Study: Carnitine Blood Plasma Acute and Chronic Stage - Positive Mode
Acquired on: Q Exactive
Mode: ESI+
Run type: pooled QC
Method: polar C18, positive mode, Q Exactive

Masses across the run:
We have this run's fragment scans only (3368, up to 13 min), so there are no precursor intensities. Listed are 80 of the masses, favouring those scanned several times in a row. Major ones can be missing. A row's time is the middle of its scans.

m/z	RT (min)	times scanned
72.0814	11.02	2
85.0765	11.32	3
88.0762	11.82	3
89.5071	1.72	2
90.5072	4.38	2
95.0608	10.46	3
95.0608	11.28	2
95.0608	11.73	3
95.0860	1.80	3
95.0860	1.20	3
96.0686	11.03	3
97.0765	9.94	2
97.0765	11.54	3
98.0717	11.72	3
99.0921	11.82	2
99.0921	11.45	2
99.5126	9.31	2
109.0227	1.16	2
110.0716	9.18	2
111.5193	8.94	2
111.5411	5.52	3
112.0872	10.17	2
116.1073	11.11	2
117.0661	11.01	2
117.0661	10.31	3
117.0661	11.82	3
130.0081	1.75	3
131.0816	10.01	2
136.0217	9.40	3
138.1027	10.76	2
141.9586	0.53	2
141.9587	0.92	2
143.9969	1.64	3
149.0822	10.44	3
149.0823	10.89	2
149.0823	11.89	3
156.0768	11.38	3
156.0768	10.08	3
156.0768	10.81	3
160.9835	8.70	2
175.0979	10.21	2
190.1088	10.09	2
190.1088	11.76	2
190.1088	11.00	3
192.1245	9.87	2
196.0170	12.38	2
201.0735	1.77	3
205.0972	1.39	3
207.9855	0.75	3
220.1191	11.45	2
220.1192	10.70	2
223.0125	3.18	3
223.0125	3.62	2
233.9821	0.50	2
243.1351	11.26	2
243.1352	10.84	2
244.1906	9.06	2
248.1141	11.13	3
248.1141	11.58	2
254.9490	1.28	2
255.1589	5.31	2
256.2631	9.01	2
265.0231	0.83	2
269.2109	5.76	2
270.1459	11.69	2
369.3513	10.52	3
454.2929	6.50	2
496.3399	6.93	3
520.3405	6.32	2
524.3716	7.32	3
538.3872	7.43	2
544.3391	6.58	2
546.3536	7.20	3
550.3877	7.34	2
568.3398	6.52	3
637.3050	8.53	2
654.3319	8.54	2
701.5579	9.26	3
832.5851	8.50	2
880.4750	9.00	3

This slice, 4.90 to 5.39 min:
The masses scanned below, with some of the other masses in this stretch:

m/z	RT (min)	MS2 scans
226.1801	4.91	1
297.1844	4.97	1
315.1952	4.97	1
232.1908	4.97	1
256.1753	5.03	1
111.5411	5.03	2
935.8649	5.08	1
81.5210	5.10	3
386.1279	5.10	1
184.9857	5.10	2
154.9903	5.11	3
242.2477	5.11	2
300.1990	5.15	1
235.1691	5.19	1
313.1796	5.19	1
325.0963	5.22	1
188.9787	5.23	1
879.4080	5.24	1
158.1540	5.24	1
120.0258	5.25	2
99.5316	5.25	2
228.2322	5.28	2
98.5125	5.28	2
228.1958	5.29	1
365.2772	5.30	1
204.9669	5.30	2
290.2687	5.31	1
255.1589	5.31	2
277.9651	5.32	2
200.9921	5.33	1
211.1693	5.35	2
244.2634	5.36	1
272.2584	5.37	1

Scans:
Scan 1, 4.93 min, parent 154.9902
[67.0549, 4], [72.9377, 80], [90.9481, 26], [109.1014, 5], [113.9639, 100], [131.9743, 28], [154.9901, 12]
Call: Likely inorganic or metal-containing ion.

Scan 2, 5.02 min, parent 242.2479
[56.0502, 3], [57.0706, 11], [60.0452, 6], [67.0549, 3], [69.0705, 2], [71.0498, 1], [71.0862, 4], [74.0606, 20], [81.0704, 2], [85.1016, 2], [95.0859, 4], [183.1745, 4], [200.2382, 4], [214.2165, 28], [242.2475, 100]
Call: C15H32NO+; most likely C15H31NO as [M+H]+. No structure assigned.
Peaks: 242.2475 = C15H32NO+ (precursor) | 214.2165 = C13H28NO+ (loss of C2H4) | 200.2382 = C13H30N+ (loss of C2H2O) | 183.1745 = C12H23O+ (loss of C3H9N) | 95.0859 = C7H11+ | 85.1016 = C6H13+ | 81.0704 = C6H9+ | 74.0606 = C3H8NO+ | 71.0862 = C5H11+ | 71.0498 = C4H7O+ | 69.0705 = C5H9+ | 67.0549 = C5H7+ | 60.0452 = C2H6NO+ | 57.0706 = C4H9+ | 56.0502 = C3H6N+

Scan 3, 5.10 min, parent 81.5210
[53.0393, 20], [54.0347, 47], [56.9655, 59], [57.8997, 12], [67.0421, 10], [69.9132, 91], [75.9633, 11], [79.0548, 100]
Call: Not annotated.

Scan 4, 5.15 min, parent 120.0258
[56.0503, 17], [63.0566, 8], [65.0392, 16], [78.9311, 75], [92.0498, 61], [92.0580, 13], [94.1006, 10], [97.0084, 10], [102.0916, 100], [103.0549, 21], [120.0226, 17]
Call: Unknown.

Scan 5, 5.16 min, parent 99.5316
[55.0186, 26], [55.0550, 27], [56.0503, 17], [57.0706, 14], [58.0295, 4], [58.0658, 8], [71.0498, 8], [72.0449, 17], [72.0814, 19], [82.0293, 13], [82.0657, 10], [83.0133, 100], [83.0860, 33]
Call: Not annotated.

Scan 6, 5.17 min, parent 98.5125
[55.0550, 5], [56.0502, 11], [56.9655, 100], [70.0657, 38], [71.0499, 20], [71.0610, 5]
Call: Unassigned.

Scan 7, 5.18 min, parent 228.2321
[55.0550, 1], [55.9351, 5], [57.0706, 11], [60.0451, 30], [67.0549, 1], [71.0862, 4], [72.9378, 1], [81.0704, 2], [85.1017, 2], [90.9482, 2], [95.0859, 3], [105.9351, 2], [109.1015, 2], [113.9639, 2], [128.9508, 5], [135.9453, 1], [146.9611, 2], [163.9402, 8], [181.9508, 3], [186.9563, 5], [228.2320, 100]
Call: C14H30NO+; most likely C14H29NO as [M+H]+. No structure assigned.
Chance of each structure for C14H29NO [M+H]+: 16% N-dodecylacetamide, CCCCCCCCCCCCNC(C)=O | 4% CC(=O)NCCCCCCCCCC(C)C (in silico) | 80% something else
Peaks: 228.2320 = C14H30NO+ (precursor) | 109.1015 = C8H13+ | 95.0859 = C7H11+ | 85.1017 = C6H13+ | 81.0704 = C6H9+ | 71.0862 = C5H11+ | 67.0549 = C5H7+ | 60.0451 = C2H6NO+ | 57.0706 = C4H9+ | 55.0550 = C4H7+

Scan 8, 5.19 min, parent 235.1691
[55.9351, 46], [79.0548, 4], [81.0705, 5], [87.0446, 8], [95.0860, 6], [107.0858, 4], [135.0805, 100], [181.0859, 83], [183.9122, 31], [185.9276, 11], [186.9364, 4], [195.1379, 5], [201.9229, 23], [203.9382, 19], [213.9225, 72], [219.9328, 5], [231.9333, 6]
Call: Composition C15H23O2+; not identified further. Much of the strong signal is not assigned to this ion.

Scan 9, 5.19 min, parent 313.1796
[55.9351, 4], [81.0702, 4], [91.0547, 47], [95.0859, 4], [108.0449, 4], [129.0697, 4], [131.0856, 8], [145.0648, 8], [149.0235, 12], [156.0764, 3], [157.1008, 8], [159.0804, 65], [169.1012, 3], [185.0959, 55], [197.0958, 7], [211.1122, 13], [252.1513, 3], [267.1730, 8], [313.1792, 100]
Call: Composition C20H25O3+; not identified further.
Peaks: 313.1792 = C20H25O3+ (precursor) | 211.1122 = C15H15O+ | 197.0958 = C14H13O+ | 185.0959 = C13H13O+ | 169.1012 = C13H13+ | 159.0804 = C11H11O+ | 157.1008 = C12H13+ | 149.0235 = C8H5O3+ | 145.0648 = C10H9O+ | 131.0856 = C10H11+ | 129.0697 = C10H9+ | 95.0859 = C7H11+ | 91.0547 = C7H7+ | 81.0702 = C6H9+

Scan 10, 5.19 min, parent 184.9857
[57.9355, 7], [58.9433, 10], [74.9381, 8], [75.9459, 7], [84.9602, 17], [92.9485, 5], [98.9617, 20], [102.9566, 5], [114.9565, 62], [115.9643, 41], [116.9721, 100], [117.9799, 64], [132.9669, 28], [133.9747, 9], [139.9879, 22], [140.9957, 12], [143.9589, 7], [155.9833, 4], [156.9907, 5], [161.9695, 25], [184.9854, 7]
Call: Likely inorganic or metal-containing ion.

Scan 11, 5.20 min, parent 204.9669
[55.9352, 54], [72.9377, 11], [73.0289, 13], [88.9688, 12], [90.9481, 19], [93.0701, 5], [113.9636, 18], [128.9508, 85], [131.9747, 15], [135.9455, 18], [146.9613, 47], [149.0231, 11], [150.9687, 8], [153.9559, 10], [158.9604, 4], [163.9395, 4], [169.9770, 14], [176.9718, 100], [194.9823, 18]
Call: Likely inorganic or metal-containing ion.

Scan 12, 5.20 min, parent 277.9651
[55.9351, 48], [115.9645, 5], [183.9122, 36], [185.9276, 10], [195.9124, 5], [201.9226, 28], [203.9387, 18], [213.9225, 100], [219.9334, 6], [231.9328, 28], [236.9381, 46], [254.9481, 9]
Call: Likely inorganic or metal-containing ion.

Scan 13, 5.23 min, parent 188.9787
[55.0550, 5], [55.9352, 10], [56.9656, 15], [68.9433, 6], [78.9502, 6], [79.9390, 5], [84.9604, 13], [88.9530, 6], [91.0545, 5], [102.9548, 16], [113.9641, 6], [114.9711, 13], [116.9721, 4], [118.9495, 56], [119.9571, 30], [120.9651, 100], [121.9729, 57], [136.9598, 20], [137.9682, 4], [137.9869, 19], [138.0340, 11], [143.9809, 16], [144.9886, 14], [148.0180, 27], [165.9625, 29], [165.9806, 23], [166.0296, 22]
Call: Likely inorganic or metal-containing ion.

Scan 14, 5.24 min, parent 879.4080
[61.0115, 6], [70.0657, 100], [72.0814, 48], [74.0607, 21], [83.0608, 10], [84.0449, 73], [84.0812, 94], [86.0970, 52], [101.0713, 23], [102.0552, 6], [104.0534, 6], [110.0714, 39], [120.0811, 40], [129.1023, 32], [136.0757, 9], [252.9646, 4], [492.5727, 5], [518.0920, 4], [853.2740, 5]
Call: Small ions: 120.0811 C8H10N+, 110.0714 C5H8N3+, 102.0552 C4H8NO2+, 101.0713 C4H9N2O+, 86.0970 C5H12N+, 84.0812 C5H10N+, 84.0449 C4H6NO+, 83.0608 C4H7N2+, 74.0607 C3H8NO+, 72.0814 C4H10N+, 70.0657 C4H8N+. Possible markers: 120.0811 (phenylalanine immonium), 110.0714 (histidine immonium), 86.0970 (leucine or isoleucine immonium).

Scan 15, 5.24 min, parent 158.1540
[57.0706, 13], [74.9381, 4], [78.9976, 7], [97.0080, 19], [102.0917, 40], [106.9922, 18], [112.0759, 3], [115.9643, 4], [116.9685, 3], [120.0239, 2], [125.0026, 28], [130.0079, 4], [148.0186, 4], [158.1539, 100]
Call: C9H20NO+; most likely C9H19NO as [M+H]+. No structure assigned.

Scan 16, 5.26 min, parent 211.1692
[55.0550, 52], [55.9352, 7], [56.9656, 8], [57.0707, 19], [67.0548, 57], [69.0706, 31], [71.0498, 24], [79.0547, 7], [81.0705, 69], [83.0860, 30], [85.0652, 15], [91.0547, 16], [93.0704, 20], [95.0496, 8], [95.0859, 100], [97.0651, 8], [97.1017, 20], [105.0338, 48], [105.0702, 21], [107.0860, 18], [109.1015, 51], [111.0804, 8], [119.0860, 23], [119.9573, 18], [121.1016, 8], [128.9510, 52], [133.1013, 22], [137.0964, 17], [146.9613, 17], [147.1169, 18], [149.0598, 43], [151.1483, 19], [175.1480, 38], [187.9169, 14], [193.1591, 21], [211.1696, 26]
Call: Likely the lipid FA 13:1;O (C13H24O3, [M+H-H2O]+).
Peaks: 211.1696 = C13H23O2+ (precursor) | 193.1591 = C13H21O+ (loss of H2O) | 175.1480 = C13H19+ (loss of 2 H2O) | 151.1483 = C11H19+ (loss of C2H4O2) | 147.1169 = C11H15+ | 137.0964 = C9H13O+ (loss of C4H10O) | 133.1013 = C10H13+ | 121.1016 = C9H13+ (loss of C4H10O2) | 111.0804 = C7H11O+ | 109.1015 = C8H13+ | 107.0860 = C8H11+ | 105.0702 = C8H9+ | 97.1017 = C7H13+ | 97.0651 = C6H9O+ | 95.0859 = C7H11+ | 95.0496 = C6H7O+ | 93.0704 = C7H9+ | 91.0547 = C7H7+ | 85.0652 = C5H9O+ | 83.0860 = C6H11+ | 81.0705 = C6H9+ | 79.0547 = C6H7+ | 71.0498 = C4H7O+ | 69.0706 = C5H9+ | 67.0548 = C5H7+ | 57.0707 = C4H9+ | 55.0550 = C4H7+

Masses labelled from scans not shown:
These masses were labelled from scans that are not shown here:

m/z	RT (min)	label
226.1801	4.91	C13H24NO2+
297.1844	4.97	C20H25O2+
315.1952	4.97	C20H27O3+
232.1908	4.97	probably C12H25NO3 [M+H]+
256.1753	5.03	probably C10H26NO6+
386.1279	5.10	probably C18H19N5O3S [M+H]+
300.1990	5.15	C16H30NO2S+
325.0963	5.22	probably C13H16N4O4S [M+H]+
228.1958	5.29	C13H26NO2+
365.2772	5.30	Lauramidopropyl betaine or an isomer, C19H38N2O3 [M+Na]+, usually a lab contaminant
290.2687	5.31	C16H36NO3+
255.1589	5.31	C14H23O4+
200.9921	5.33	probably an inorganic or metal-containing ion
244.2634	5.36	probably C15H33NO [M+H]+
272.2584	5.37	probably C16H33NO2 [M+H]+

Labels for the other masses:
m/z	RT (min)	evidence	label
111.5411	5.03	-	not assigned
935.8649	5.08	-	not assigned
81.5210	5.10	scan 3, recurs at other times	not assigned (perhaps background, or a peak's tail)
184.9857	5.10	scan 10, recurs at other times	probably an inorganic or metal-containing ion (perhaps background, or a peak's tail)
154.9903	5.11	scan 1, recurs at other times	probably an inorganic or metal-containing ion (perhaps background, or a peak's tail)
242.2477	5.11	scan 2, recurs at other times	probably C15H31NO [M+H]+ (perhaps background, or a peak's tail)
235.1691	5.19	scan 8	probably C15H23O2+ (the spectrum may be mixed)
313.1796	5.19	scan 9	C20H25O3+
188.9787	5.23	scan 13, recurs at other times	probably an inorganic or metal-containing ion (perhaps background, or a peak's tail)
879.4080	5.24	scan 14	not assigned
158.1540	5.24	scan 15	probably C9H19NO [M+H]+
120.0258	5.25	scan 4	not assigned
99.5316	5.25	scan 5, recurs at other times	not assigned (perhaps background, or a peak's tail)
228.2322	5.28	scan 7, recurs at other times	probably C14H29NO [M+H]+ (perhaps background, or a peak's tail)
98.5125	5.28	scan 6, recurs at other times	not assigned (perhaps background, or a peak's tail)
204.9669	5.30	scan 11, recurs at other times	probably an inorganic or metal-containing ion (perhaps background, or a peak's tail)
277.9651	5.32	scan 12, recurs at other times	probably an inorganic or metal-containing ion (perhaps background, or a peak's tail)
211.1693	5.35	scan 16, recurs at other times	likely FA 13:1;O, C13H24O3 [M+H-H2O]+ (perhaps background, or a peak's tail)